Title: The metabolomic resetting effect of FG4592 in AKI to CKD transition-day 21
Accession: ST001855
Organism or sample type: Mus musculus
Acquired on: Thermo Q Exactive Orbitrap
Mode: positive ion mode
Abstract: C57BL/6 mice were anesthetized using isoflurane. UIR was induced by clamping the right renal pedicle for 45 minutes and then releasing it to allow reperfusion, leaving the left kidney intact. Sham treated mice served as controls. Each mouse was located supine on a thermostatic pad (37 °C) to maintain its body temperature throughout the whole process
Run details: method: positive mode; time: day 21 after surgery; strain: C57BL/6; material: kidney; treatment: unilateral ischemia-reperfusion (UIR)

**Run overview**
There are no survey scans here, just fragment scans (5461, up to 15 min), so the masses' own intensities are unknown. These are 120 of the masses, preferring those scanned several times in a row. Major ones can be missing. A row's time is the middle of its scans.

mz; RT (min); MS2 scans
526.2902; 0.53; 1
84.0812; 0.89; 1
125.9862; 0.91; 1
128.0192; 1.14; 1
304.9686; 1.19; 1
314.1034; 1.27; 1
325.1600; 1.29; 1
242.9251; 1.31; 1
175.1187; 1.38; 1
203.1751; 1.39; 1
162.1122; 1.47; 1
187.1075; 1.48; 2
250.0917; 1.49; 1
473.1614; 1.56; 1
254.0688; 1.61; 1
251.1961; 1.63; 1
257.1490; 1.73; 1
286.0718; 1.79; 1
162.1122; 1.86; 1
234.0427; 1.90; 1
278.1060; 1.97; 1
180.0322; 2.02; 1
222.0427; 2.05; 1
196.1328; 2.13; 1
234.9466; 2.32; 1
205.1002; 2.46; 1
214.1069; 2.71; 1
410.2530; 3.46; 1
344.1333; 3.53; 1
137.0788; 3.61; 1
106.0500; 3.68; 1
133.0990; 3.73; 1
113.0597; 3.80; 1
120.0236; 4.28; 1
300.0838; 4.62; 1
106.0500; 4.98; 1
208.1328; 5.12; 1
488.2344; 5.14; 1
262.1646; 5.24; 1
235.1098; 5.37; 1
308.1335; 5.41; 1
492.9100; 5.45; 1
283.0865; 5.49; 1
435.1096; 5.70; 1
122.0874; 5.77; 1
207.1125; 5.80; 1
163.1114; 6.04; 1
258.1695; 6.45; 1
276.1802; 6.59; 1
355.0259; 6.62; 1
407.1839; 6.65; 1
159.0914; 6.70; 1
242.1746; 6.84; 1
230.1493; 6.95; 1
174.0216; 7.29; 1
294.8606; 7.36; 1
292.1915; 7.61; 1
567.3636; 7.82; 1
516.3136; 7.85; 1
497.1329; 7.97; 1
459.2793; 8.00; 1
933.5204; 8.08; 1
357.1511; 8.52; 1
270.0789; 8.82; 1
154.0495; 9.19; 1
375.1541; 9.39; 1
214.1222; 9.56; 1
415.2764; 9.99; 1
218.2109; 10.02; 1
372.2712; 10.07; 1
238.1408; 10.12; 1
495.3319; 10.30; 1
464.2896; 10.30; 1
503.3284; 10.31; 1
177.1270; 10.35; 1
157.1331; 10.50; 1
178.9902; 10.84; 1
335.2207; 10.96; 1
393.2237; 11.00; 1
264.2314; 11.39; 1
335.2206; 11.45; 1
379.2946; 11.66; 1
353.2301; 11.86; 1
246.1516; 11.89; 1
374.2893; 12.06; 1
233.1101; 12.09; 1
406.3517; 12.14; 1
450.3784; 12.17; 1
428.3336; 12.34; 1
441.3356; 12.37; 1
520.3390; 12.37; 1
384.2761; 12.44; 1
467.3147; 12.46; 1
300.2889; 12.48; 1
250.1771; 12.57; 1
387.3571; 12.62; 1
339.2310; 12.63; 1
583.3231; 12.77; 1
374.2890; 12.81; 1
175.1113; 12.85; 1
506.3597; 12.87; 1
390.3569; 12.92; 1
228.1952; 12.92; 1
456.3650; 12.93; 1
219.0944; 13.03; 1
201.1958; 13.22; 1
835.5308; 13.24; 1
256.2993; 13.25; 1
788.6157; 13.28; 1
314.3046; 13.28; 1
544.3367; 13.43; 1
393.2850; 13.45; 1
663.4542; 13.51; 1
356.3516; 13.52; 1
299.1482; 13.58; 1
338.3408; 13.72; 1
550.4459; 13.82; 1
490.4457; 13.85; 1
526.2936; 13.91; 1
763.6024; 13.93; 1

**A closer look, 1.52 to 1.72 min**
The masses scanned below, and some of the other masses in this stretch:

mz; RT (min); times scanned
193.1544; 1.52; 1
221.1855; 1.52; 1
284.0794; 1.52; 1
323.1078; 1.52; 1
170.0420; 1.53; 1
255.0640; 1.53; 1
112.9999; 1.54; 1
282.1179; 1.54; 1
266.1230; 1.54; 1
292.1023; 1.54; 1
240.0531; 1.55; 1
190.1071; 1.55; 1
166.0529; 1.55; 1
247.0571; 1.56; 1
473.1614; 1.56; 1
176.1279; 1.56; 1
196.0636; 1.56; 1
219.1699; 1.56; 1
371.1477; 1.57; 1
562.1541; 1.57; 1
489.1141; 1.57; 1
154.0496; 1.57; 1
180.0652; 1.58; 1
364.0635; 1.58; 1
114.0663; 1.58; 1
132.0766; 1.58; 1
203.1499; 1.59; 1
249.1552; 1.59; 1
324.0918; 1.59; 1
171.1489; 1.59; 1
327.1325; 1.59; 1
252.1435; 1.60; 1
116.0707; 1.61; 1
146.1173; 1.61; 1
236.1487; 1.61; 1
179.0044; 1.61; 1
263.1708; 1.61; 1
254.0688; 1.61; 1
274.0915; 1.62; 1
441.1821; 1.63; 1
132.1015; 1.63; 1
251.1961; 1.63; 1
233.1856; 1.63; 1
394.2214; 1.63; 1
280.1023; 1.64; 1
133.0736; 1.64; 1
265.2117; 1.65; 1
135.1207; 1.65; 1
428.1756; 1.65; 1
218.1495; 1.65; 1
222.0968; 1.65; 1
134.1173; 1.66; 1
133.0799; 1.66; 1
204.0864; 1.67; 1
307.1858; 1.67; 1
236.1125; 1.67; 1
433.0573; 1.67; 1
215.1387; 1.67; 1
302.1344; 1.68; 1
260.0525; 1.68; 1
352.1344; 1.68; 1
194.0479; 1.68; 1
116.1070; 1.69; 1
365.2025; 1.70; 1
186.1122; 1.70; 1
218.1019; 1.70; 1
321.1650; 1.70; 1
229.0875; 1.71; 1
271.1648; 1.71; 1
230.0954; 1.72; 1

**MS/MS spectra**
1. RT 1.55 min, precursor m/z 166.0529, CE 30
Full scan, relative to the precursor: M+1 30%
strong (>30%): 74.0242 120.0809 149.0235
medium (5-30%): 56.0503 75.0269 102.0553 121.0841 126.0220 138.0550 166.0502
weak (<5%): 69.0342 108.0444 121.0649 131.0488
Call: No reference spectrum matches. Formula: undetermined. Fragments with one fitting formula: 102.0553 C4H8NO2+, 74.0242 C2H4NO2+.

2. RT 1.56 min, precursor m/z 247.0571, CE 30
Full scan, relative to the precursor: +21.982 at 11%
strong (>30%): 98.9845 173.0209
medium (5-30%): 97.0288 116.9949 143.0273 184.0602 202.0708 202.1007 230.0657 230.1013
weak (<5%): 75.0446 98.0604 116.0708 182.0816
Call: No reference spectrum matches. Ranked ion formulas (unconfirmed): C6H16O8P+ 0.58. If right, neutral C6H15O8P, [M+H]+. Under C6H16O8P+: fragment formulas: 173.0209 C3H10O6P+, 98.9845 H4O4P+, 97.0288 C5H5O2+, 75.0446 C3H7O2+.

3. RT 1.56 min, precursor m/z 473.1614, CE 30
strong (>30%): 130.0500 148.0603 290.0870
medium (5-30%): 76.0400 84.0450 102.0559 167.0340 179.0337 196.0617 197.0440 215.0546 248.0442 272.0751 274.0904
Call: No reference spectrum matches. Formula: undetermined. Fragments with one fitting formula: 130.0500 C5H8NO3+, 84.0450 C4H6NO+.

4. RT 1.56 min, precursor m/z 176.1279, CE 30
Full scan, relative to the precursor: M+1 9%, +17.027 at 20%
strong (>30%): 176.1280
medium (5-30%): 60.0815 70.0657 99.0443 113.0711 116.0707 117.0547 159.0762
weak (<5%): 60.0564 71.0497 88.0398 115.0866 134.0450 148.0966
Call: Likely formula C8H17NO3 ([M+H]+, ion C8H18NO3+).
Peaks:
- 60.0815 = C3H10N+
- 70.0657 = C4H8N+
- 71.0497 = C4H7O+
- 88.0398 = C3H6NO2+
- 99.0443 = C5H7O2+
- 116.0707 = C5H10NO2+
- 117.0547 = C5H9O3+
- 148.0966 = C6H14NO3+
- 176.1280 = C8H18NO3+ (precursor)

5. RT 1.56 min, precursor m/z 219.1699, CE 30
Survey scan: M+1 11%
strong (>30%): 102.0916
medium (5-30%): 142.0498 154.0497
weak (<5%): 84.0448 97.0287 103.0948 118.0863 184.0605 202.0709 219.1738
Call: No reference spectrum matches. Ranked ion formulas (unconfirmed): C10H23N2O3+ 0.55. Fragments with one fitting formula: 102.0916 C5H12NO+.

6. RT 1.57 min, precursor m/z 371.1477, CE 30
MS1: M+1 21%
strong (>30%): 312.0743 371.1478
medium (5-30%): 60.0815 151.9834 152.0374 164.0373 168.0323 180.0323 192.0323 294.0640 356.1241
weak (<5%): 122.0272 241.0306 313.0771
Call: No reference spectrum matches. Formula: undetermined. Mass differences fit C3H9N to 312.0743.

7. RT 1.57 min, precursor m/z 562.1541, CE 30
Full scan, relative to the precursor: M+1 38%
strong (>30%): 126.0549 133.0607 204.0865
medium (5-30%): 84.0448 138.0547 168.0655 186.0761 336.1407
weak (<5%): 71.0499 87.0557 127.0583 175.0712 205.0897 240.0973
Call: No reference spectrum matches. Formula: undetermined. Fragments with one fitting formula: 168.0655 C8H10NO3+, 126.0549 C6H8NO2+, 84.0448 C4H6NO+.

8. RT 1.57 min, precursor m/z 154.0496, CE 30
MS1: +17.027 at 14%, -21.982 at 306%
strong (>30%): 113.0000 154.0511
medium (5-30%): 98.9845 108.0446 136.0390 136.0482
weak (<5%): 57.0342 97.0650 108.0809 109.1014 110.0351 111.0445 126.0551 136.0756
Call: Best ion formula, uncertain: C7H8NO3+. Some main peaks are unassigned, so the spectrum may be mixed.

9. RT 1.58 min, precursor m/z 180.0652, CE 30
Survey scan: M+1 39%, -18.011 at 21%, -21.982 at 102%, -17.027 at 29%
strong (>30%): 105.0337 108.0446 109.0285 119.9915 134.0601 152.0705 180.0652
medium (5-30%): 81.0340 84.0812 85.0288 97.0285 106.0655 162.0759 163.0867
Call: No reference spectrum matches. Formula: undetermined. Mass differences fit CO to 152.0705, CH2O2 to 134.0601, C2H2O3 to 106.0655, C2H5NO2 to 105.0337. Fragments with one fitting formula: 152.0705 C8H10NO2+, 109.0285 C6H5O2+, 108.0446 C6H6NO+, 106.0655 C7H8N+, 97.0285 C5H5O2+, 85.0288 C4H5O2+, 84.0812 C5H10N+, 81.0340 C5H5O+.

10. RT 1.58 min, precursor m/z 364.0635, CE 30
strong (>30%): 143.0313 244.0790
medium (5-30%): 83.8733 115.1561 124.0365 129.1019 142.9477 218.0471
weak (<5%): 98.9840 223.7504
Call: Best ion formula, uncertain: C11H19KNO10+. Another ion of the same compound would help confirm this.

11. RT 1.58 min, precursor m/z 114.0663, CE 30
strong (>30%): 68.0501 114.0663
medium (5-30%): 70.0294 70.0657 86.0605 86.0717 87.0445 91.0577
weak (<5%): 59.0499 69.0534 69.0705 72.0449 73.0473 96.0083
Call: The ion is C4H8N3O+. The spectrum may be mixed.

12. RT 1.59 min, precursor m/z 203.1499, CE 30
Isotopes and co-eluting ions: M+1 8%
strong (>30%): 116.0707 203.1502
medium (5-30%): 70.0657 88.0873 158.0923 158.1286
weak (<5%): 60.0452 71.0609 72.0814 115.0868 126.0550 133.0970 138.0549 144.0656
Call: Tentatively Symmetric dimethylarginine, CN=C(NC)NCCCC(N)C(=O)O (C8H18N4O2, [M+H]+). Likely class: Carboxylic acids and derivatives.
Chance of each structure for C8H18N4O2 [M+H]+:
- Symmetric dimethylarginine, CN=C(NC)NCCCC(N)C(=O)O, p=53%
- N,N-dimethylarginine, [H]N=C(NCCCC(N)C(=O)O)N(C)C, p=12%
- other, p=35%
Peaks:
- 60.0452 = C2H6NO+
- 70.0657 = C4H8N+
- 71.0609 = C3H7N2+
- 72.0814 = C4H10N+
- 88.0873 = C3H10N3+
- 115.0868 = C5H11N2O+
- 116.0707 = C5H10NO2+
- 158.0923 = C6H12N3O2+
- 158.1286 = C7H16N3O+
- 203.1502 = C8H19N4O2+ (precursor)

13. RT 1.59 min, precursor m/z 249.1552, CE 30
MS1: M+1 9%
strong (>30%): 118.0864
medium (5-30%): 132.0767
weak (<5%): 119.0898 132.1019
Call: Best ion formula, uncertain: C9H21N4O4+.
Peaks:
- 118.0864 = C5H12NO2+
- 132.0767 = C4H10N3O2+
- 132.1019 = C6H14NO2+

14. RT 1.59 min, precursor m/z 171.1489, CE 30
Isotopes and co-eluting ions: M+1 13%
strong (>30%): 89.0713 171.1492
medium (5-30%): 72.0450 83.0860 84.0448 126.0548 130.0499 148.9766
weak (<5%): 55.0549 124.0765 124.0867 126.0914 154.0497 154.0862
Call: Likely formula C9H18N2O ([M+H]+, ion C9H19N2O+).
Chance of each structure for C9H18N2O [M+H]+:
- 3-Cyclohexyl-1,1-dimethylurea, CN(C)C(=O)NC1CCCCC1, p=14%
- other, p=86%
Peaks:
- 55.0549 = C4H7+
- 72.0450 = C3H6NO+
- 83.0860 = C6H11+
- 84.0448 = C4H6NO+
- 89.0713 = C3H9N2O+
- 126.0914 = C7H12NO+
- 171.1492 = C9H19N2O+ (precursor)

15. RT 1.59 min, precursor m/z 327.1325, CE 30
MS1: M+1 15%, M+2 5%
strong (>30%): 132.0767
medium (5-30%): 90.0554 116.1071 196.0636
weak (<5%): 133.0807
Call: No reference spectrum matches. Ranked ion formulas (unconfirmed): C10H23N4O6S+ 0.80. If right, neutral C10H22N4O6S, [M+H]+. Under C10H23N4O6S+: assigned product ions: 196.0636 C6H14NO4S+, 132.0767 C4H10N3O2+, 116.1071 C6H14NO+, 90.0554 C3H8NO2+.

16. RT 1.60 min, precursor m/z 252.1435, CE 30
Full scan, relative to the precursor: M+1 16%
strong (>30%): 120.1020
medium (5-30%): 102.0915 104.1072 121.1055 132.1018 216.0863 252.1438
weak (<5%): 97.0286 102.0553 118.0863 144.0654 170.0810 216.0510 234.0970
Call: Likely formula C10H22NO6 ([M]+, ion C10H22NO6+). This scan alone may not settle the call.
Chance of each structure for C10H22NO6 [M]+:
- C[N+](C)(C)CCOC(=O)C(O)C(O)C(O)CO (in silico), p=14%
- other, p=86%
Peaks:
- 102.0915 = C5H12NO+
- 104.1072 = C5H14NO+
- 120.1020 = C5H14NO2+
- 132.1018 = C6H14NO2+
- 252.1438 = C10H22NO6+ (precursor)

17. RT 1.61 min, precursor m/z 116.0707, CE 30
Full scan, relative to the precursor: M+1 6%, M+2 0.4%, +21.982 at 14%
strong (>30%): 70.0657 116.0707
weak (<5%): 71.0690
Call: The ion is C5H10NO2+. Likely class: Carboxylic acids and derivatives. Possibly formed in the source.
Peaks:
- 70.0657 = C4H8N+
- 116.0707 = C5H10NO2+ (precursor)

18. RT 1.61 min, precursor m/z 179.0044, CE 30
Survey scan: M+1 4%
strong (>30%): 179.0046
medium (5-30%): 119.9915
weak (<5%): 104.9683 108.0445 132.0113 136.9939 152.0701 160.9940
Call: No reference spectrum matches. Formula: undetermined. Mass differences fit H2O to 160.9940, C2H2O to 136.9939.

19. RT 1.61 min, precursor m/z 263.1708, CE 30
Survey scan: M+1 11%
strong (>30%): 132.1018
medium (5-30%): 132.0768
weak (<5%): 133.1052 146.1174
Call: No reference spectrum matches. Ranked ion formulas (unconfirmed): C10H23N4O4+ 0.85. If right, neutral C10H22N4O4, [M+H]+. Under C10H23N4O4+: fragments: 132.1018 C6H14NO2+, 132.0768 C4H10N3O2+.

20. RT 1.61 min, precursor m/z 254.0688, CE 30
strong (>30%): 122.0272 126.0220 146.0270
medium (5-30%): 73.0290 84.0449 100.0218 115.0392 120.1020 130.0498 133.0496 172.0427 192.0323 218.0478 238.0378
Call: Likely formula C8H15NO6S ([M+H]+, ion C8H16NO6S+).
Chance of each structure for C8H15NO6S [M+H]+:
- Ribose-cysteine, O=C(O)C1CSC(C(O)C(O)C(O)CO)N1, p=21%
- O=C(O)C(CS)NC1OCC(O)C(O)C1O, p=14%
- O=C(O)C(CS)NC1OC(CO)C(O)C1O, p=13%
- other, p=52%
Peaks:
- 73.0290 = C3H5O2+
- 84.0449 = C4H6NO+
- 100.0218 = C4H6NS+
- 115.0392 = C5H7O3+
- 120.1020 = C5H14NO2+
- 122.0272 = C3H8NO2S+
- 126.0220 = C2H8NO3S+
- 130.0498 = C5H8NO3+
- 133.0496 = C5H9O4+
- 146.0270 = C5H8NO2S+
- 172.0427 = C7H10NO2S+
- 192.0323 = C6H10NO4S+
- 218.0478 = C8H12NO4S+
- 238.0378 = C7H12NO6S+

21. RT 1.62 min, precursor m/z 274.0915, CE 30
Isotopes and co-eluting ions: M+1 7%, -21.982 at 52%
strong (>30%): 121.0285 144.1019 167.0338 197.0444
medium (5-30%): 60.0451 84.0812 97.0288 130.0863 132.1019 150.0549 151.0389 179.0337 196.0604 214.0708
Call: The ion is C11H16NO7+.
Peaks:
- 60.0451 = C2H6NO+
- 84.0812 = C5H10N+
- 97.0288 = C5H5O2+
- 121.0285 = C7H5O2+
- 130.0863 = C6H12NO2+
- 144.1019 = C7H14NO2+
- 150.0549 = C8H8NO2+
- 151.0389 = C8H7O3+
- 167.0338 = C8H7O4+
- 179.0337 = C9H7O4+
- 196.0604 = C9H10NO4+
- 197.0444 = C9H9O5+
- 214.0708 = C9H12NO5+

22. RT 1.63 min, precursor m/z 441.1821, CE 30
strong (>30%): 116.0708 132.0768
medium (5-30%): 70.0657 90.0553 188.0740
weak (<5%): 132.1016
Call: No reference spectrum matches. Formula: undetermined. Fragments with one fitting formula: 116.0708 C5H10NO2+, 90.0553 C3H8NO2+, 70.0657 C4H8N+.

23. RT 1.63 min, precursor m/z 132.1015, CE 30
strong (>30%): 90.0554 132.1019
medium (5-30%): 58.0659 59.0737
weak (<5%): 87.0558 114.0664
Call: Likely formula C6H13NO2 ([M+H]+, ion C6H14NO2+). The spectrum may be mixed.
Peaks:
- 58.0659 = C3H8N+
- 90.0554 = C3H8NO2+
- 132.1019 = C6H14NO2+ (precursor)

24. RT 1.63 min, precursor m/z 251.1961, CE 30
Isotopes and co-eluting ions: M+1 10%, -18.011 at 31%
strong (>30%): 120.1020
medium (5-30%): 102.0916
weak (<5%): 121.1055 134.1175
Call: Best ion formula, uncertain: C11H27N2O4+. Another ion of the same compound would help confirm this.
Peaks:
- 102.0916 = C5H12NO+
- 120.1020 = C5H14NO2+

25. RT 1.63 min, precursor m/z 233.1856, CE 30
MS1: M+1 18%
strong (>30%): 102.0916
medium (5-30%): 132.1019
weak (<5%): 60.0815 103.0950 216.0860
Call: Best ion formula, uncertain: C11H25N2O3+.
Peaks:
- 102.0916 = C5H12NO+
- 132.1019 = C6H14NO2+

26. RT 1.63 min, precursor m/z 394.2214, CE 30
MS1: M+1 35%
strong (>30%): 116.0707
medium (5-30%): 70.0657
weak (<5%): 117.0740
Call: Best ion formula, uncertain: C21H32NO6+.
Chance of each structure for C21H31NO6 [M+H]+:
- COC1COC(=O)CC=CC(C)COC(=O)C2CCCN2C(=O)CC=CC1C, p=6%
- Cc1c(CCCCC(=O)O)oc(CCCCC(=O)N2CCCC2C(=O)O)c1C (in silico), p=5%
- other, p=89%
Peaks:
- 70.0657 = C4H8N+
- 116.0707 = C5H10NO2+

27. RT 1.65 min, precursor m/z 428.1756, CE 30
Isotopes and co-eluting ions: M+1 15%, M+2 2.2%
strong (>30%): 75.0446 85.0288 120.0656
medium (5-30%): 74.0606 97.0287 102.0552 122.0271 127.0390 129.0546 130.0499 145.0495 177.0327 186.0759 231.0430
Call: Likely formula C16H29NO12 ([M+H]+, ion C16H30NO12+). Likely class: Organooxygen compounds.
Chance of each structure for C16H29NO12 [M+H]+:
- CC(OC1OC(C)C(O)C(OC2OC(CO)C(O)C(O)C2O)C1O)C(N)C(=O)O, p=6%
- CC(OC1OC(C)C(O)C(O)C1OC1OC(CO)C(O)C(O)C1O)C(N)C(=O)O (in silico), p=5%
- other, p=89%
Peaks:
- 74.0606 = C3H8NO+
- 75.0446 = C3H7O2+
- 85.0288 = C4H5O2+
- 97.0287 = C5H5O2+
- 102.0552 = C4H8NO2+
- 120.0656 = C4H10NO3+
- 127.0390 = C6H7O3+
- 129.0546 = C6H9O3+
- 130.0499 = C5H8NO3+
- 145.0495 = C6H9O4+
- 186.0759 = C8H12NO4+

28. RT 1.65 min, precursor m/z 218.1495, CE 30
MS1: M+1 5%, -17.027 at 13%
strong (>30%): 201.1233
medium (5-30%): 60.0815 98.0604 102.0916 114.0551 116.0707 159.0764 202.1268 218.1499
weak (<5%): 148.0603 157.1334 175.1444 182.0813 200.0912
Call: C9H20N3O3, [M]+: 1-carboxy-1-(trimethyl-l4-azaneyl)-4-ureidobutan-1-ylium or an isomer (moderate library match). C[N+](C)(C)C(CCCNC(N)=O)C(=O)O.
Peaks:
- 60.0815 = C3H10N+
- 114.0551 = C5H8NO2+
- 116.0707 = C5H10NO2+
- 157.1334 = C8H17N2O+
- 159.0764 = C6H11N2O3+
- 201.1233 = C9H17N2O3+
- 218.1499 = C9H20N3O3+ (precursor)

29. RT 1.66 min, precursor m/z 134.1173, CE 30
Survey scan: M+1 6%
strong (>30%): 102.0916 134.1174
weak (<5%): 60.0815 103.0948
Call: The ion is C6H16NO2+.
Peaks:
- 102.0916 = C5H12NO+
- 134.1174 = C6H16NO2+ (precursor)

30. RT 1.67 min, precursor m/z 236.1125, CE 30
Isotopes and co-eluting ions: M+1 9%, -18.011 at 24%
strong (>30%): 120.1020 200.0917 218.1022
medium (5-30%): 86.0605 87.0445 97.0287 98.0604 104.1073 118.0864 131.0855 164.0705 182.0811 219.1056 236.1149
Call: Likely formula C9H17NO6 ([M+H]+, ion C9H18NO6+). Likely class: Carboxylic acids and derivatives.
Peaks:
- 86.0605 = C4H8NO+
- 87.0445 = C4H7O2+
- 97.0287 = C5H5O2+
- 98.0604 = C5H8NO+
- 104.1073 = C5H14NO+
- 118.0864 = C5H12NO2+
- 120.1020 = C5H14NO2+
- 164.0705 = C9H10NO2+
- 182.0811 = C9H12NO3+
- 200.0917 = C9H14NO4+
- 218.1022 = C9H16NO5+
- 236.1149 = C9H18NO6+ (precursor)

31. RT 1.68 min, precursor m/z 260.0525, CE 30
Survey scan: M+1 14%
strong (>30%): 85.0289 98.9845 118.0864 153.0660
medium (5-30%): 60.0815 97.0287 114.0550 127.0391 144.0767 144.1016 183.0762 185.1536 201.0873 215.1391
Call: Likely formula C8H15NO6 ([M+K]+, ion C8H15KNO6+). Another ion of the same compound would help confirm this.
Peaks:
- 60.0815 = C3H10N+
- 85.0289 = C4H5O2+
- 97.0287 = C5H5O2+
- 98.9845 = C2H4KO2+
- 114.0550 = C5H8NO2+
- 118.0864 = C5H12NO2+
- 127.0391 = C6H7O3+

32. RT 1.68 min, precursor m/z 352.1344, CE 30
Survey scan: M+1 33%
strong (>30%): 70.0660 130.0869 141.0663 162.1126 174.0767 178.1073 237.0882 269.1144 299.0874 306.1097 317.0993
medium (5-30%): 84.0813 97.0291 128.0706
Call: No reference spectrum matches. Formula: undetermined. Mass differences fit H2O + NH3 to 317.0993. Fragments with one fitting formula: 174.0767 C7H12NO4+, 162.1126 C7H16NO3+, 141.0663 C6H9N2O2+, 130.0869 C6H12NO2+, 128.0706 C6H10NO2+, 97.0291 C5H5O2+, 84.0813 C5H10N+.

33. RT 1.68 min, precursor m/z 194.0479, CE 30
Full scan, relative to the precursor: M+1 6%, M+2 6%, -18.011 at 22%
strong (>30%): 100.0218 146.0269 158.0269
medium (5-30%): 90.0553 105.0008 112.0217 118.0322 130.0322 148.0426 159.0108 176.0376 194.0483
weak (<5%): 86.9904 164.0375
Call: Likely formula C6H11NO4S ([M+H]+, ion C6H12NO4S+). Likely class: Carboxylic acids and derivatives.
Chance of each structure for C6H11NO4S [M+H]+:
- 2-(1,2-dihydroxyethyl)-1,3-thiazolidine-4-carboxylic acid, O=C(O)C1CSC(C(O)CO)N1, p=11%
- other, p=89%
Peaks:
- 86.9904 = C3H3OS+
- 90.0553 = C3H8NO2+
- 100.0218 = C4H6NS+
- 105.0008 = C3H5O2S+
- 112.0217 = C5H6NS+
- 118.0322 = C4H8NOS+
- 130.0322 = C5H8NOS+
- 146.0269 = C5H8NO2S+
- 148.0426 = C5H10NO2S+
- 158.0269 = C6H8NO2S+
- 159.0108 = C6H7O3S+
- 176.0376 = C6H10NO3S+
- 194.0483 = C6H12NO4S+ (precursor)

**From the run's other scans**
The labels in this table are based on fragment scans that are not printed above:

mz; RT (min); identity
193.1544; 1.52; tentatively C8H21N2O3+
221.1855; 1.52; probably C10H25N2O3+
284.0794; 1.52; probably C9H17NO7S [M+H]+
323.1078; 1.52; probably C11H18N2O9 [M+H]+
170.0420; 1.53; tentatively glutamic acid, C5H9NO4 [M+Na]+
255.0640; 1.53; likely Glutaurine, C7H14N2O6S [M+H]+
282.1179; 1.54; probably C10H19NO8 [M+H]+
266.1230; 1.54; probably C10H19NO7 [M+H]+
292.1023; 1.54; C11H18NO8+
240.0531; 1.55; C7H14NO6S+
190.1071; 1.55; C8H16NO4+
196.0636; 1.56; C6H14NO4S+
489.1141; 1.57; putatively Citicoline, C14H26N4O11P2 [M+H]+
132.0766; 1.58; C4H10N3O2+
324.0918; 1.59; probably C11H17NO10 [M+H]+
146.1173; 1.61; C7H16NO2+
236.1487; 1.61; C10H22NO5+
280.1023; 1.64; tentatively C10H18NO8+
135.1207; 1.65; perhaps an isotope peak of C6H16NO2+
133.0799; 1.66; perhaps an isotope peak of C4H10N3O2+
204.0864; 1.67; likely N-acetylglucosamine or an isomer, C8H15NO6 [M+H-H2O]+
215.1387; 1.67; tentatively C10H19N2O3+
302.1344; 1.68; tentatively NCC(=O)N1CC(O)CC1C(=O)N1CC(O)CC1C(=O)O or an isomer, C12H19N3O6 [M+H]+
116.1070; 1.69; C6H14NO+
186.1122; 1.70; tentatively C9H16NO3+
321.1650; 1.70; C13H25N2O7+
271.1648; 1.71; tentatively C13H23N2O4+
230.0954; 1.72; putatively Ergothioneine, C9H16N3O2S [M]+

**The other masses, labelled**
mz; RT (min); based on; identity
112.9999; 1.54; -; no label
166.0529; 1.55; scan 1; no label
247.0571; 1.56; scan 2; no label
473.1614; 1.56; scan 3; no label
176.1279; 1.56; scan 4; probably C8H17NO3 [M+H]+
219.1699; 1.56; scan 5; no label
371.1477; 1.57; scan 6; no label
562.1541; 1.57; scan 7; no label
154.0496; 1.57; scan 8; tentatively C7H8NO3+ (the spectrum may be mixed)
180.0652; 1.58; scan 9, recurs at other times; no label (perhaps background, or a peak's tail)
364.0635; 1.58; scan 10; tentatively C11H19KNO10+
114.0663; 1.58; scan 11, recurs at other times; probably C4H8N3O+ (the spectrum may be mixed) (perhaps background, or a peak's tail)
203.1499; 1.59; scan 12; tentatively Symmetric dimethylarginine, C8H18N4O2 [M+H]+
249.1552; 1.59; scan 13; tentatively C9H21N4O4+
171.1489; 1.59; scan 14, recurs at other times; probably C9H18N2O [M+H]+ (perhaps background, or a peak's tail)
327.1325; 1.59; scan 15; no label
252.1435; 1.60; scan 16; probably C10H22NO6 [M]+
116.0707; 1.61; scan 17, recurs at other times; C5H10NO2+ (perhaps background, or a peak's tail)
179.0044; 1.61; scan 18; no label
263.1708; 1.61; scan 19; no label
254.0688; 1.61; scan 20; probably C8H15NO6S [M+H]+
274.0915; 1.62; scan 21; C11H16NO7+
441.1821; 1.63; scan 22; no label
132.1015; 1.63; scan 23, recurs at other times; probably C6H13NO2 [M+H]+ (the spectrum may be mixed) (perhaps background, or a peak's tail)
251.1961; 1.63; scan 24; tentatively C11H27N2O4+
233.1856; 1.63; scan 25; tentatively C11H25N2O3+
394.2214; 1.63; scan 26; tentatively C21H32NO6+
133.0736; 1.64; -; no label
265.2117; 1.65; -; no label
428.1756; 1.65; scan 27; probably C16H29NO12 [M+H]+
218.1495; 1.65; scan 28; tentatively 1-carboxy-1-(trimethyl-l4-azaneyl)-4-ureidobutan-1-ylium or an isomer, C9H20N3O3 [M]+
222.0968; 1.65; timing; probably [M+H]+ of the molecule that gives 204.0864 (likely N-acetylglucosamine or an isomer)
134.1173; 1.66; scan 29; C6H16NO2+
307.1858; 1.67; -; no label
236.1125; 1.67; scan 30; probably C9H17NO6 [M+H]+
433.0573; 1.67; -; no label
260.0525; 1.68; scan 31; probably C8H15NO6 [M+K]+
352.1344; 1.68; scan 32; no label
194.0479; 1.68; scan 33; probably C6H11NO4S [M+H]+
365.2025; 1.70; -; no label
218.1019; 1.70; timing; probably [M+H-H2O]+ of the molecule that gives 236.1125 (C9H17NO6)
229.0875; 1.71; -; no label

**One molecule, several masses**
- At 1.67 min, 2 masses probably come from one molecule, likely N-acetylglucosamine or an isomer (C8H15NO6): 204.0864 [M+H-H2O]+ and 222.0968 [M+H]+.
- At 1.67 min, 2 masses probably come from one molecule, C9H17NO6: 236.1125 [M+H]+ and 218.1019 [M+H-H2O]+.